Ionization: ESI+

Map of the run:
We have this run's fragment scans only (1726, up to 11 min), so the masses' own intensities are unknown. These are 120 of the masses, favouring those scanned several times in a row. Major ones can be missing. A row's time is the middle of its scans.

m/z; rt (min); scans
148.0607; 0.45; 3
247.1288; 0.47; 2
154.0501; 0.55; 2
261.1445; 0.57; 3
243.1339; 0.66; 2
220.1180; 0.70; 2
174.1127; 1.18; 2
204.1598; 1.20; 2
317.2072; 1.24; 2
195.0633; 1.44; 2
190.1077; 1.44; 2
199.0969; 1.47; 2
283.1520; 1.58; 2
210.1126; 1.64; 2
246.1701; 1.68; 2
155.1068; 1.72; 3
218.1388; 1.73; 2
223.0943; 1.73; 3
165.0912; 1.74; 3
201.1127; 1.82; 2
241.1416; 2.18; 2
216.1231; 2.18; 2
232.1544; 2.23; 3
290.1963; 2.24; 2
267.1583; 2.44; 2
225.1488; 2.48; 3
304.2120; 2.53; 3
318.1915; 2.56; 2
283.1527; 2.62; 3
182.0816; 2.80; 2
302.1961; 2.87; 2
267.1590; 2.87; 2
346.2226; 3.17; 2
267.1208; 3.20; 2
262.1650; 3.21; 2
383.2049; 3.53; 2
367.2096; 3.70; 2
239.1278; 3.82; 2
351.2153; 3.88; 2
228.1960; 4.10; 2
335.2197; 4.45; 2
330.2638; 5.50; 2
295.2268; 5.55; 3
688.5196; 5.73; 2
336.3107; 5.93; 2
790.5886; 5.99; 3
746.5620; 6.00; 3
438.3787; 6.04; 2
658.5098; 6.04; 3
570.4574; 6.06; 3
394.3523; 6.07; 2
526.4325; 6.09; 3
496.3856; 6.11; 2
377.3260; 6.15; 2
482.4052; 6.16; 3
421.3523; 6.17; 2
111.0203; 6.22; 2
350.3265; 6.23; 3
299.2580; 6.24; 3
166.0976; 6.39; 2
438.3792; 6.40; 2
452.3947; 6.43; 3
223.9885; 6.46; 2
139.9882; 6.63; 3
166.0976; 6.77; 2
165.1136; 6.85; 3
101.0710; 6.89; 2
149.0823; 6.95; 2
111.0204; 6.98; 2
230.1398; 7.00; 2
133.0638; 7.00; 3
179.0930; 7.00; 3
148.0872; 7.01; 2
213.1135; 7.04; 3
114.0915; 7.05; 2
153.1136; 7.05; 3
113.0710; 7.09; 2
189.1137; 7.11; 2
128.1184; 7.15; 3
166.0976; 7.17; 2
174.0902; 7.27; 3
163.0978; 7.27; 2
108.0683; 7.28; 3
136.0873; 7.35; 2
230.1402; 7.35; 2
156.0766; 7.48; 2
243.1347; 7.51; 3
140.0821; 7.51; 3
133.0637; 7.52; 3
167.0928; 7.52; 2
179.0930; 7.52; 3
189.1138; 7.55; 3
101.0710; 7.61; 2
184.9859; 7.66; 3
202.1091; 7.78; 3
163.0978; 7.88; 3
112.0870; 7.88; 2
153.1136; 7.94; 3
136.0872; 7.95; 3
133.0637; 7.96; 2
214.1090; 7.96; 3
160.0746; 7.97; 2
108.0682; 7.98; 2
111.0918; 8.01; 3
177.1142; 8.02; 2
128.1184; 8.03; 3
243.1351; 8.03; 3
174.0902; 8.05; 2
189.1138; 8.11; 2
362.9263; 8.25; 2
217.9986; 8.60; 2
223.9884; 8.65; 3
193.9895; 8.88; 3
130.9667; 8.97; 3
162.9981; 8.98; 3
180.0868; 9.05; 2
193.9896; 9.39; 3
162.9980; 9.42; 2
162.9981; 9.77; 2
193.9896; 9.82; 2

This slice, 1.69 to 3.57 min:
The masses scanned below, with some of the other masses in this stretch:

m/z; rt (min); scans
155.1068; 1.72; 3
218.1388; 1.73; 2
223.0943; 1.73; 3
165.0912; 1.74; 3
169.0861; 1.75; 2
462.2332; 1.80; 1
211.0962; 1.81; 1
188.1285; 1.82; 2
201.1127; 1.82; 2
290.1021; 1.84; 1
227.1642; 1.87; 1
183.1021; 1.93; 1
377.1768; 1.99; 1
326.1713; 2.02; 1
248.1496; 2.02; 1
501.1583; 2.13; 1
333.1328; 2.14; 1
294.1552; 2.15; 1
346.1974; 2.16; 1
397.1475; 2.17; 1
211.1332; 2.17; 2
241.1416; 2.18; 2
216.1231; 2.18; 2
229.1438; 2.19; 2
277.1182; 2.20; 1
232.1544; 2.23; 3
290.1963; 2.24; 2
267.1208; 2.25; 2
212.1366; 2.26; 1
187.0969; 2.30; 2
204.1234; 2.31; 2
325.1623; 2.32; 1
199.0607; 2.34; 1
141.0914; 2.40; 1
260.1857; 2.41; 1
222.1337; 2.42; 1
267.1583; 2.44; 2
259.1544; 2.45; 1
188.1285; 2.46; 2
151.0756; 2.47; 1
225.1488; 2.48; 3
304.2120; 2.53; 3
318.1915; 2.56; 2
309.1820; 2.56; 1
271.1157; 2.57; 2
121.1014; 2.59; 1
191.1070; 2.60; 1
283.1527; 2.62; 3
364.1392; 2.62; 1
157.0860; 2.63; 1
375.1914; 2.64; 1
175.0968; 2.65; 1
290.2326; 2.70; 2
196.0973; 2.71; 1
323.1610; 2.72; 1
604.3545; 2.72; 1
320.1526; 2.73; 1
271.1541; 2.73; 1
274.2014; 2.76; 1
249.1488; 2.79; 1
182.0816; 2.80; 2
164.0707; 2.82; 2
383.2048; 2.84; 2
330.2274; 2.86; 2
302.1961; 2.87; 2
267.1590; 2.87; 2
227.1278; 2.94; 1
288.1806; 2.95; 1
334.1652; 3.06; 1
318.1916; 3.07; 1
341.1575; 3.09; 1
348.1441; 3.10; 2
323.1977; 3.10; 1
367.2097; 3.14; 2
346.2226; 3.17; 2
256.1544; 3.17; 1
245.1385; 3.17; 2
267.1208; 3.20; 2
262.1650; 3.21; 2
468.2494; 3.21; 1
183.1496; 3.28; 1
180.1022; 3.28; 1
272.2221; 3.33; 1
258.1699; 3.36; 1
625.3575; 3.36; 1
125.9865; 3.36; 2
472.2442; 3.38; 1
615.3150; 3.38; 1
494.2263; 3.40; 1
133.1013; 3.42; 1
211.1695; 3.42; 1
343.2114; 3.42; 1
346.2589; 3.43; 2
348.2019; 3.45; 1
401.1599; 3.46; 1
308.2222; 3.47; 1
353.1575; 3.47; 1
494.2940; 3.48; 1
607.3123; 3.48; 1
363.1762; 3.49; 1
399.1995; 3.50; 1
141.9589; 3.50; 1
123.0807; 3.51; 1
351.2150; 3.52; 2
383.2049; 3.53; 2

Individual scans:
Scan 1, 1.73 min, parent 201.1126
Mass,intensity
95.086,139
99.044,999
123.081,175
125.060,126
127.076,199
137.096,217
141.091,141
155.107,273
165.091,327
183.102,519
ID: The ion is C10H17O4+. Confidence 1.00.
Fragment ions:
- m/z 95.086 C7H11+
- m/z 99.044 C5H7O2+
- m/z 123.081 C8H11O+
- m/z 125.060 C7H9O2+
- m/z 127.076 C7H11O2+
- m/z 137.096 C9H13O+
- m/z 141.091 C8H13O2+
- m/z 155.107 C9H15O2+
- m/z 165.091 C10H13O2+
- m/z 183.102 C10H15O3+

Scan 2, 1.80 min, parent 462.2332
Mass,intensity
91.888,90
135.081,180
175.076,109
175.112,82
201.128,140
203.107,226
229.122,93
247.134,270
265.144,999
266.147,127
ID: Ion C21H36NO10+, likely [M+NH4]+ of C21H32O10; structure open. Confidence 0.93. Class: Prenol lipids.
Chance of each structure for C21H32O10 [M+NH4]+:
- dihydrophaseic acid 4-O-glucoside, CC(C=CC1(O)C2(C)COC1(C)CC(OC1OC(CO)C(O)C(O)C1O)C2)=CC(=O)O 0.42
- CC1C2(OC3OC(CO)C(O)C(O)C3O)CC34CC(=O)OC3(CC(O)C4C)C1(C)CO2 0.11
- something else 0.47
Fragment ions:
- m/z 135.081 C9H11O+
- m/z 175.076 C11H11O2+
- m/z 175.112 C12H15O+
- m/z 201.128 C14H17O+
- m/z 203.107 C13H15O2+
- m/z 229.122 C15H17O2+
- m/z 247.134 C15H19O3+
- m/z 265.144 C15H21O4+

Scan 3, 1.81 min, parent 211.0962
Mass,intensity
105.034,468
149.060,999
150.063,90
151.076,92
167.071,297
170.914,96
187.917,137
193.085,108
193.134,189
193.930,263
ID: The ion is C11H15O4+. Confidence 0.98.
Fragment ions:
- m/z 105.034 C7H5O+
- m/z 149.060 C9H9O2+
- m/z 151.076 C9H11O2+
- m/z 167.071 C9H11O3+

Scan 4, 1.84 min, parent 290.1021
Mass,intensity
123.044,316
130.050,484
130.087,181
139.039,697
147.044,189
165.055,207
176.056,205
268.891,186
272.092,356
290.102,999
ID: The ion is C15H16NO5+. Confidence 0.99.
Fragment ions:
- m/z 123.044 C7H7O2+
- m/z 130.050 C5H8NO3+
- m/z 139.039 C7H7O3+
- m/z 147.044 C9H7O2+
- m/z 165.055 C9H9O3+
- m/z 176.056 C6H10NO5+
- m/z 272.092 C15H14NO4+
- m/z 290.102 C15H16NO5+ precursor

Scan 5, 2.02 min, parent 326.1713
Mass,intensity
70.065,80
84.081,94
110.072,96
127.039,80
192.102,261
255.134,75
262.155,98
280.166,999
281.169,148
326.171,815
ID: Ion C15H24N3O5+, likely [M+H]+ of C15H23N3O5; structure open. Confidence 0.80.
Fragment ions:
- m/z 70.065 C4H8N+
- m/z 84.081 C5H10N+
- m/z 110.072 C5H8N3+
- m/z 127.039 C6H7O3+
- m/z 192.102 C11H14NO2+
- m/z 255.134 C12H19N2O4+
- m/z 262.155 C14H20N3O2+
- m/z 280.166 C14H22N3O3+
- m/z 326.171 C15H24N3O5+ precursor

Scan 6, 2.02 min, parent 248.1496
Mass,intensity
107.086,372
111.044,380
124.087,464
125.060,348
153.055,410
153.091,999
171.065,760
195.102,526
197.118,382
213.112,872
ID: The ion is C11H22NO5+. Confidence 1.00.
Fragment ions:
- m/z 107.086 C8H11+
- m/z 111.044 C6H7O2+
- m/z 125.060 C7H9O2+
- m/z 153.055 C8H9O3+
- m/z 153.091 C9H13O2+
- m/z 171.065 C8H11O4+
- m/z 195.102 C11H15O3+
- m/z 213.112 C11H17O4+

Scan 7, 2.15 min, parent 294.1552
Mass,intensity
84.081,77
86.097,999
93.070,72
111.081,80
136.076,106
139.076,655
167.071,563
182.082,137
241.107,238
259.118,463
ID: The ion is C12H24NO7+. Confidence 1.00.
Fragment ions:
- m/z 93.070 C7H9+
- m/z 111.081 C7H11O+
- m/z 139.076 C8H11O2+
- m/z 167.071 C9H11O3+
- m/z 182.082 C9H12NO3+
- m/z 241.107 C12H17O5+
- m/z 259.118 C12H19O6+

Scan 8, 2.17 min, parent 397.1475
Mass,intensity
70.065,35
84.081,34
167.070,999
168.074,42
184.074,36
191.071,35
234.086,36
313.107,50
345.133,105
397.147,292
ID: Ion C17H26NaO9+, likely [M+Na]+ of C17H26O9; structure open. Confidence 0.96.
Chance of each structure for C17H26O9 [M+Na]+:
- Dihydrosyringin, COc1cc(CCCO)cc(OC)c1OC1OC(CO)C(O)C(O)C1O 0.43
- something else 0.57
Fragment ions:
- m/z 167.070 C9H11O3+
- m/z 397.147 C17H26NaO9+ precursor

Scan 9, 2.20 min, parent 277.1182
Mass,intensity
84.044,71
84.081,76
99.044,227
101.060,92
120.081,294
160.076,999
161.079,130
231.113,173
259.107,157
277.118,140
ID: Ion C14H17N2O4+, likely [M+H]+ of C14H16N2O4; structure open. Confidence 0.99.
Fragment ions:
- m/z 84.044 C4H6NO+
- m/z 84.081 C5H10N+
- m/z 99.044 C5H7O2+
- m/z 101.060 C5H9O2+
- m/z 120.081 C8H10N+
- m/z 160.076 C10H10NO+
- m/z 231.113 C13H15N2O2+
- m/z 259.107 C14H15N2O3+
- m/z 277.118 C14H17N2O4+ precursor

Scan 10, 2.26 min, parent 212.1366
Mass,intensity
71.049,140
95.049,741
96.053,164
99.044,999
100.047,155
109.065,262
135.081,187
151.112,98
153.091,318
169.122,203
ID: The ion is C12H19O3+. What was isolated is the M+1 isotope of that ion. Confidence 0.98.

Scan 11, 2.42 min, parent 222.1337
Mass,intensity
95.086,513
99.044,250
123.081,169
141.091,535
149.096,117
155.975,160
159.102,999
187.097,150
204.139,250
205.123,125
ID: Ion C9H20NO5+, likely [M+NH4]+ of C9H16O5; structure open. Confidence 0.93.
Fragment ions:
- m/z 95.086 C7H11+
- m/z 99.044 C5H7O2+
- m/z 123.081 C8H11O+
- m/z 141.091 C8H13O2+
- m/z 159.102 C8H15O3+
- m/z 187.097 C9H15O4+

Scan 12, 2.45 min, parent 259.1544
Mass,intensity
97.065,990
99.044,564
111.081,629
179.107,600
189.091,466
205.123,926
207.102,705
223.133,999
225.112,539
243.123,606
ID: The ion is C13H23O5+. Confidence 0.99.
Fragment ions:
- m/z 97.065 C6H9O+
- m/z 99.044 C5H7O2+
- m/z 111.081 C7H11O+
- m/z 179.107 C11H15O2+
- m/z 189.091 C12H13O2+
- m/z 205.123 C13H17O2+
- m/z 207.102 C12H15O3+
- m/z 223.133 C13H19O3+
- m/z 225.112 C12H17O4+
- m/z 243.123 C12H19O5+

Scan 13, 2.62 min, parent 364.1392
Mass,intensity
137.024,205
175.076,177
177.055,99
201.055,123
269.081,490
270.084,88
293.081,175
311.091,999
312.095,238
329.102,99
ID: Ion C18H22NO7+, likely [M+NH4]+ of C18H18O7; structure open. Confidence 0.94.
Fragment ions:
- m/z 137.024 C7H5O3+
- m/z 175.076 C11H11O2+
- m/z 177.055 C10H9O3+
- m/z 201.055 C12H9O3+
- m/z 269.081 C16H13O4+
- m/z 293.081 C18H13O4+
- m/z 311.091 C18H15O5+
- m/z 329.102 C18H17O6+

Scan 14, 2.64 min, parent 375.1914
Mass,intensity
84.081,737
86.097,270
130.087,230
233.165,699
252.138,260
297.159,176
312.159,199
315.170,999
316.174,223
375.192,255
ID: Ion C20H27N2O5+, likely [M+H]+ of C20H26N2O5; structure open. Confidence 0.90.
Fragment ions:
- m/z 84.081 C5H10N+
- m/z 86.097 C5H12N+
- m/z 130.087 C6H12NO2+
- m/z 233.165 C14H21N2O+
- m/z 252.138 C17H18NO+
- m/z 297.159 C18H21N2O2+
- m/z 312.159 C19H22NO3+
- m/z 315.170 C18H23N2O3+
- m/z 375.192 C20H27N2O5+ precursor

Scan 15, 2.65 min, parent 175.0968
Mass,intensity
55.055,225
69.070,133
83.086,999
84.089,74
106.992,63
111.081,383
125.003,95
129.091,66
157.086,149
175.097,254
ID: [M+H]+, C8H14O4, O=C(O)CCCCCCC(=O)O, Suberic acid [level 2]. Class: Lipids and lipid-like molecules / Fatty Acyls.
Fragment ions:
- m/z 55.055 C4H7+
- m/z 69.070 C5H9+
- m/z 83.086 C6H11+
- m/z 111.081 C7H11O+
- m/z 129.091 C7H13O2+
- m/z 157.086 C8H13O3+
- m/z 175.097 C8H15O4+ precursor

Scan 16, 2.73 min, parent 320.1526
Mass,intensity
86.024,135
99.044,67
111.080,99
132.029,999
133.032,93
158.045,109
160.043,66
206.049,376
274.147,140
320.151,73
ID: Ion C14H26NO5S+, likely [M+H]+ of C14H25NO5S; structure open. Confidence 0.91. Class: Carboxylic acids and derivatives.
Chance of each structure for C14H25NO5S [M+H]+:
- CCCCCC(=O)CC(NC(CCSC)C(=O)O)C(=O)O (in silico) 0.17
- something else 0.83
Fragment ions:
- m/z 86.024 C3H4NO2+
- m/z 99.044 C5H7O2+
- m/z 111.080 C7H11O+
- m/z 132.029 C4H6NO4+
- m/z 158.045 C6H8NO4+
- m/z 160.043 C6H10NO2S+
- m/z 206.049 C7H12NO4S+
- m/z 274.147 C13H24NO3S+
- m/z 320.151 C14H26NO5S+ precursor

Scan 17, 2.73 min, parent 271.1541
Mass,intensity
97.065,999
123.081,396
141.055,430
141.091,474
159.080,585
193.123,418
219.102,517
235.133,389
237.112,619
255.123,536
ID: Precursor ion composition C14H23O5+; no structure assigned.
Fragment ions:
- m/z 97.065 C6H9O+
- m/z 123.081 C8H11O+
- m/z 141.055 C7H9O3+
- m/z 141.091 C8H13O2+
- m/z 159.080 C11H11O+
- m/z 193.123 C12H17O2+
- m/z 219.102 C13H15O3+
- m/z 235.133 C14H19O3+
- m/z 237.112 C13H17O4+
- m/z 255.123 C13H19O5+

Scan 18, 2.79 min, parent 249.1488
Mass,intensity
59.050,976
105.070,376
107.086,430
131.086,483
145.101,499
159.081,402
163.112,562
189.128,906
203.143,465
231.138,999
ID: The ion is C15H21O3+. Confidence 1.00.
Fragment ions:
- m/z 59.050 C3H7O+
- m/z 105.070 C8H9+
- m/z 107.086 C8H11+
- m/z 131.086 C10H11+
- m/z 145.101 C11H13+
- m/z 159.081 C11H11O+
- m/z 163.112 C11H15O+
- m/z 189.128 C13H17O+
- m/z 203.143 C14H19O+
- m/z 231.138 C15H19O2+

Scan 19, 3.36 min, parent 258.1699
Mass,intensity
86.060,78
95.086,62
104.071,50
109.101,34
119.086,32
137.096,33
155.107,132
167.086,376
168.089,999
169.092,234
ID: The ion is C13H24NO4+. A better scan would help confirm this. Much of the strong signal is not assigned to this ion.

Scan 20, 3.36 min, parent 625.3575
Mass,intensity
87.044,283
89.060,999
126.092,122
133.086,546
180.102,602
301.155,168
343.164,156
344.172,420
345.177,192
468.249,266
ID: Best ion formula, uncertain: C34H49N4O7+. A better scan would help confirm this. Confidence 0.74.
Fragment ions:
- m/z 87.044 C4H7O2+
- m/z 126.092 C7H12NO+
- m/z 180.102 C10H14NO2+
- m/z 301.155 C17H21N2O3+
- m/z 343.164 C16H25NO7+•
- m/z 468.249 C26H34N3O5+

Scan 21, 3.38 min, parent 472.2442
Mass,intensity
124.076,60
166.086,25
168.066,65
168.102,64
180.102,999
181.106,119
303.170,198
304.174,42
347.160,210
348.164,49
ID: Best ion formula, uncertain: C25H34N3O6+. A better scan would help confirm this. Confidence 0.72.
Fragment ions:
- m/z 124.076 C7H10NO+
- m/z 168.066 C8H10NO3+
- m/z 168.102 C9H14NO2+
- m/z 180.102 C10H14NO2+
- m/z 303.170 C17H23N2O3+
- m/z 347.160 C18H23N2O5+

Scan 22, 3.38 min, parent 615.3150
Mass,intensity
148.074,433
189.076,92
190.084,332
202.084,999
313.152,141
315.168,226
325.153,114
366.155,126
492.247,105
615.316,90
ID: Tentatively Urobilinogen, CCC1=C(C)C(Cc2[nH]c(Cc3[nH]c(CC4NC(=O)C(C)=C4CC)c(C)c3CCC(=O)O)c(CCC(=O)O)c2C)NC1=O (C33H44N4O6, [M+Na]+). Confidence 0.66. Class: Tetrapyrroles and derivatives.
Chance of each structure for C33H44N4O6 [M+Na]+:
- Urobilinogen, CCC1=C(C)C(Cc2[nH]c(Cc3[nH]c(CC4NC(=O)C(C)=C4CC)c(C)c3CCC(=O)O)c(CCC(=O)O)c2C)NC1=O 0.66
- CCC1=C(C)C(Cc2[nH]c(Cc3[nH]c(CC4NC(=O)C(CC)=C4C)c(C)c3CCC(=O)O)c(CCC(=O)O)c2C)NC1=O 0.08
- something else 0.26
Fragment ions:
- m/z 148.074 C7H11NNaO+
- m/z 190.084 C9H13NNaO2+
- m/z 202.084 C10H13NNaO2+
- m/z 313.152 C16H22N2NaO3+
- m/z 315.168 C16H24N2NaO3+
- m/z 325.153 C17H22N2NaO3+
- m/z 492.247 C26H35N3NaO5+
- m/z 615.316 C33H44N4NaO6+ precursor

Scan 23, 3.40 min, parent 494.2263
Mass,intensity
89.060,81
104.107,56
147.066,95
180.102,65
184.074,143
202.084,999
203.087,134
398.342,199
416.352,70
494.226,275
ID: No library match. Ranked ion formulas (unconfirmed): C25H33N3NaO6+, score 0.10. Fragments with one fitting formula: 147.066 C6H11O4+, 104.107 C5H14NO+, 89.060 C4H9O2+.

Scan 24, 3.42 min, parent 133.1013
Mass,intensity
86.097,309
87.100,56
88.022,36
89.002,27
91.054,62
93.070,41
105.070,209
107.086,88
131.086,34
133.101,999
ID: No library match. Formula: undetermined. Losses from the precursor: C2H4 to 105.070, C3H6 to 91.054. Fragments with one fitting formula: 131.086 C10H11+, 107.086 C8H11+, 105.070 C8H9+, 93.070 C7H9+, 91.054 C7H7+. Possible markers: 91.054 (benzyl or tropylium).

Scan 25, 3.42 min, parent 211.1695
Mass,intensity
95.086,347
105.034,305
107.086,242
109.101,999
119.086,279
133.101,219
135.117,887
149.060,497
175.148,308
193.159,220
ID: Ion C13H23O2+, likely [M+H]+ of C13H22O2; structure open. Confidence 0.83.
Fragment ions:
- m/z 95.086 C7H11+
- m/z 107.086 C8H11+
- m/z 109.101 C8H13+
- m/z 133.101 C10H13+
- m/z 135.117 C10H15+
- m/z 175.148 C13H19+
- m/z 193.159 C13H21O+

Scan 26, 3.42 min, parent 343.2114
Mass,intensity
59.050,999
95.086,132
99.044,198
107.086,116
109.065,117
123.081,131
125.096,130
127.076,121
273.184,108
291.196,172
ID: Best ion formula, uncertain: C18H31O6+. Confidence 0.78.
Fragment ions:
- m/z 59.050 C3H7O+
- m/z 95.086 C7H11+
- m/z 99.044 C5H7O2+
- m/z 107.086 C8H11+
- m/z 109.065 C7H9O+
- m/z 123.081 C8H11O+
- m/z 125.096 C8H13O+
- m/z 127.076 C7H11O2+

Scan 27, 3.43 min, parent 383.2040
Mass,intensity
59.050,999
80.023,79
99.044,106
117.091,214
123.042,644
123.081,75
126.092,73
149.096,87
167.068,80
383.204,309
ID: Ion C18H32NaO7+, likely [M+Na]+ of C18H32O7; structure open. This ion alone may not settle the call. Confidence 0.71.
Fragment ions:
- m/z 59.050 C3H7O+
- m/z 99.044 C5H7O2+
- m/z 117.091 C6H13O2+
- m/z 123.042 C5H8NaO2+
- m/z 123.081 C8H11O+
- m/z 149.096 C10H13O+
- m/z 167.068 C7H12NaO3+
- m/z 383.204 C18H32NaO7+ precursor

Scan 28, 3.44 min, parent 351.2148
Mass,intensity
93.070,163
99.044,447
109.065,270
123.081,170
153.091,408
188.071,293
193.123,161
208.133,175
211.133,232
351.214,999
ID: Ion C18H32NaO5+, likely [M+Na]+ of C18H32O5; structure open. A better scan would help confirm this. Confidence 0.81.
Fragment ions:
- m/z 93.070 C7H9+
- m/z 99.044 C5H7O2+
- m/z 109.065 C7H9O+
- m/z 123.081 C8H11O+
- m/z 153.091 C9H13O2+
- m/z 193.123 C12H17O2+
- m/z 211.133 C12H19O3+
- m/z 351.214 C18H32NaO5+ precursor

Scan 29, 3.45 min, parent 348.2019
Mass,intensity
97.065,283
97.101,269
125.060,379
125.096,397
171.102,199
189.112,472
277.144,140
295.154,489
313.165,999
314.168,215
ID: Best ion formula, uncertain: C16H30NO7+.
Fragment ions:
- m/z 97.065 C6H9O+
- m/z 97.101 C7H13+
- m/z 125.060 C7H9O2+
- m/z 125.096 C8H13O+
- m/z 171.102 C9H15O3+
- m/z 189.112 C9H17O4+
- m/z 277.144 C16H21O4+
- m/z 295.154 C16H23O5+
- m/z 313.165 C16H25O6+

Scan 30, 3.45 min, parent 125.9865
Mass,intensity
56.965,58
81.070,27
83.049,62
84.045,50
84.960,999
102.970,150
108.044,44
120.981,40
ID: Probably not a sample metabolite as such: calcium adduct ion, CaC3H4NO2+. Confidence 0.65.

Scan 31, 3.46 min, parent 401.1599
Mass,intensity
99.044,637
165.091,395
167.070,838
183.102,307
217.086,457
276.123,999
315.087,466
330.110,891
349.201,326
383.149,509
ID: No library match. Formula: undetermined. Losses from the precursor: H2O to 383.149. Fragments with one fitting formula: 165.091 C10H13O2+, 99.044 C5H7O2+.

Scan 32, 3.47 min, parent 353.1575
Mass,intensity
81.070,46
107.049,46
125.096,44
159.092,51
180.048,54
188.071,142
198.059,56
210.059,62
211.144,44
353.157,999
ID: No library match. Formula: undetermined. Fragments with one fitting formula: 159.092 C10H11N2+, 125.096 C8H13O+, 107.049 C7H7O+, 81.070 C6H9+. Possible markers: 159.092 (tryptophan immonium).

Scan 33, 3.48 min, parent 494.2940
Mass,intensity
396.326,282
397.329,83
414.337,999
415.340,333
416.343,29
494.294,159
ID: Ion C27H44NO5S+, likely [M+H]+ of C27H43NO5S; structure open. Confidence 0.81.
Fragment ions:
- m/z 396.326 C27H42NO+
- m/z 414.337 C27H44NO2+
- m/z 494.294 C27H44NO5S+ precursor

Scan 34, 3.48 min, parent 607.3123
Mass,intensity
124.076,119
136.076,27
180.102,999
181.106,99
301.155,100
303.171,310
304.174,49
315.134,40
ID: Best ion formula, uncertain: C33H43N4O7+. Confidence 0.89. Class: Tetrapyrroles and derivatives.
Fragment ions:
- m/z 124.076 C7H10NO+
- m/z 180.102 C10H14NO2+
- m/z 301.155 C17H21N2O3+
- m/z 303.171 C17H23N2O3+
- m/z 315.134 C17H19N2O4+

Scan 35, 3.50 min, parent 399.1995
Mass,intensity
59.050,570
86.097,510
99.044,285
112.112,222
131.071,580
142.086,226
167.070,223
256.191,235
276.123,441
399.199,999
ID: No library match. Formula: undetermined. Fragments with one fitting formula: 142.086 C7H12NO2+, 131.071 C6H11O3+, 112.112 C7H14N+, 99.044 C5H7O2+, 86.097 C5H12N+, 59.050 C3H7O+. Possible markers: 86.097 (leucine or isoleucine immonium).

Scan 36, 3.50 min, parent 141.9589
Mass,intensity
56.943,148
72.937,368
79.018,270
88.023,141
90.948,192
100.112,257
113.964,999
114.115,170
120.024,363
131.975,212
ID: Probably not a sample metabolite as such: iron adduct ion, FeC3H4NO2+. Confidence 0.97.

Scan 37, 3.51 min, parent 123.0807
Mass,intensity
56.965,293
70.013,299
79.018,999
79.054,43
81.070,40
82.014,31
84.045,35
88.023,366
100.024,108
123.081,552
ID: Ion C8H11O+, likely [M+H]+ of C8H10O; structure open.

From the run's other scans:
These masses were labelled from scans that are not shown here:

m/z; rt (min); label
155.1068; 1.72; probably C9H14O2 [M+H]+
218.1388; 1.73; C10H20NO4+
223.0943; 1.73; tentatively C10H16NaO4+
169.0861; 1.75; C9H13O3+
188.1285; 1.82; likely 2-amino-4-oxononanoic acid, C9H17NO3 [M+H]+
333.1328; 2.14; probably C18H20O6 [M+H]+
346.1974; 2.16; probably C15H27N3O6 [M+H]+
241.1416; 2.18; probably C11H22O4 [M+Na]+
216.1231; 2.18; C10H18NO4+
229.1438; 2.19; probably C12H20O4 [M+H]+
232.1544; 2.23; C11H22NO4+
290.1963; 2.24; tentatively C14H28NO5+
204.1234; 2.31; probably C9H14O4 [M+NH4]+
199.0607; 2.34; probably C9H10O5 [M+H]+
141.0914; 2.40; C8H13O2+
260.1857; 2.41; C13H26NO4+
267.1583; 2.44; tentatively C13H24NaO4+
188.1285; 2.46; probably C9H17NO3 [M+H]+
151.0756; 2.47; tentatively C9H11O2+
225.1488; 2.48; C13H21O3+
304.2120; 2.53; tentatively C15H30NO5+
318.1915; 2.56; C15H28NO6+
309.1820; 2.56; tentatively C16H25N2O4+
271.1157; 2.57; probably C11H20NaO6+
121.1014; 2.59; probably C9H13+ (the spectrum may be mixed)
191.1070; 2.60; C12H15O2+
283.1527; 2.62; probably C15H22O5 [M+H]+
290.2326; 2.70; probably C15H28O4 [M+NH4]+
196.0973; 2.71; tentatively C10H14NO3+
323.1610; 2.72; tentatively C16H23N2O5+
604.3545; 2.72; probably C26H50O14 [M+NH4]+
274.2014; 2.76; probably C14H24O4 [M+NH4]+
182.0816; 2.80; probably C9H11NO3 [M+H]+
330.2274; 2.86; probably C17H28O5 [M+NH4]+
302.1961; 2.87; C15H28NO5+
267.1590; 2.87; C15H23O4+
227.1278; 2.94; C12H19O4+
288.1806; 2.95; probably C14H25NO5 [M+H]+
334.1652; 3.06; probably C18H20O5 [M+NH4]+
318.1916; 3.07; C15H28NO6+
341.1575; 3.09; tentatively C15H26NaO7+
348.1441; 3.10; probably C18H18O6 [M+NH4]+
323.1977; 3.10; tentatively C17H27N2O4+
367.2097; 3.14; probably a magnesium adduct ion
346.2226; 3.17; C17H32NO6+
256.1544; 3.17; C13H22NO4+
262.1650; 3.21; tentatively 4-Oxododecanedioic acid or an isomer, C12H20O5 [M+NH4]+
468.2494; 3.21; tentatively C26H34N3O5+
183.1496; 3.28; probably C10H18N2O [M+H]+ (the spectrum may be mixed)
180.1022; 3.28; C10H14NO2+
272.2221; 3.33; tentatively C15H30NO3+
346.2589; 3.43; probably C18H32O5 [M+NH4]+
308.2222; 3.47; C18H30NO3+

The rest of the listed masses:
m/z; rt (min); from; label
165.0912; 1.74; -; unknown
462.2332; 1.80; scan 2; probably C21H32O10 [M+NH4]+
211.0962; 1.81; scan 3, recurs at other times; C11H15O4+ (perhaps background, or a peak's tail)
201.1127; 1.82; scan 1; C10H17O4+
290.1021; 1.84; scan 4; C15H16NO5+
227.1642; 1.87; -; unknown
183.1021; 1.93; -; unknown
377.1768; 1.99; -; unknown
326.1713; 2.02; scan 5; probably C15H23N3O5 [M+H]+
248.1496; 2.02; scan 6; C11H22NO5+
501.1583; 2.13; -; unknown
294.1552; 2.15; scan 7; C12H24NO7+
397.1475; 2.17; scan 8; probably C17H26O9 [M+Na]+
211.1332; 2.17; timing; probably [M+H-H2O]+ of the molecule that gives 229.1438 (C12H20O4)
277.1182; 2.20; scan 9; probably C14H16N2O4 [M+H]+
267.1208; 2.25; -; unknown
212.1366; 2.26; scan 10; perhaps an isotope peak of C12H19O3+
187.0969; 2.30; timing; probably [M+H]+ of the molecule that gives 204.1234 (C9H14O4)
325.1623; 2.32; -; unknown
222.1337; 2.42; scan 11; probably C9H16O5 [M+NH4]+
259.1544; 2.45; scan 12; C13H23O5+
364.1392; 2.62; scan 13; probably C18H18O7 [M+NH4]+
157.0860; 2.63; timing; probably [M+H-H2O]+ of the molecule that gives 175.0968 (putatively Suberic acid)
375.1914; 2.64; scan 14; probably C20H26N2O5 [M+H]+
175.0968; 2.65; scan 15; putatively Suberic acid, C8H14O4 [M+H]+
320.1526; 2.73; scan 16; probably C14H25NO5S [M+H]+
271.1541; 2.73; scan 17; C14H23O5+
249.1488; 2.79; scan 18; C15H21O3+
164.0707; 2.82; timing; probably [M+H-H2O]+ of the molecule that gives 182.0816 (C9H11NO3)
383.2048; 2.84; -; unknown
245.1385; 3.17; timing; probably [M+H]+ of the molecule that gives 262.1650 (tentatively 4-Oxododecanedioic acid or an isomer)
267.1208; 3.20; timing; probably [M+Na]+ of the molecule that gives 262.1650 (tentatively 4-Oxododecanedioic acid or an isomer)
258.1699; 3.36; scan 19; probably C13H24NO4+ (the spectrum may be mixed)
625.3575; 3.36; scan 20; tentatively C34H49N4O7+
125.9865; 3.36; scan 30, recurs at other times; probably a calcium adduct ion (perhaps background, or a peak's tail)
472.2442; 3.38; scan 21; tentatively C25H34N3O6+
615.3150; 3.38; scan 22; tentatively Urobilinogen, C33H44N4O6 [M+Na]+
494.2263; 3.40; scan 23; unknown
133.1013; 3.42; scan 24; unknown
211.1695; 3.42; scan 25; probably C13H22O2 [M+H]+
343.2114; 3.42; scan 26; tentatively C18H31O6+
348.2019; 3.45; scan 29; tentatively C16H30NO7+
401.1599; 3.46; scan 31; unknown
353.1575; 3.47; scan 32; unknown
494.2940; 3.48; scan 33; probably C27H43NO5S [M+H]+
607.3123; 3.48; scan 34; tentatively C33H43N4O7+
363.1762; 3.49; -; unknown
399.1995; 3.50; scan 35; unknown
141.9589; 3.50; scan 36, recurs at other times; probably an iron adduct ion (perhaps background, or a peak's tail)
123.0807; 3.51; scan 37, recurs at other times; probably C8H10O [M+H]+ (perhaps background, or a peak's tail)
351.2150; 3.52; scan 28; probably C18H32O5 [M+Na]+
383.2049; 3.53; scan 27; probably C18H32O7 [M+Na]+

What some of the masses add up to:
- At 2.19 min, 2 masses probably come from one molecule, C12H20O4: 229.1438 [M+H]+ and 211.1332 [M+H-H2O]+.
- At 2.31 min, 2 masses probably come from one molecule, C9H14O4: 204.1234 [M+NH4]+ and 187.0969 [M+H]+.
- At 2.65 min, 2 masses probably come from one molecule, putatively Suberic acid (C8H14O4): 175.0968 [M+H]+ and 157.0860 [M+H-H2O]+.
- At 2.80 min, 2 masses probably come from one molecule, C9H11NO3: 182.0816 [M+H]+ and 164.0707 [M+H-H2O]+.
- At 3.21 min, 3 masses probably come from one molecule, tentatively 4-Oxododecanedioic acid or an isomer (C12H20O5): 262.1650 [M+NH4]+, 245.1385 [M+H]+ and 267.1208 [M+Na]+.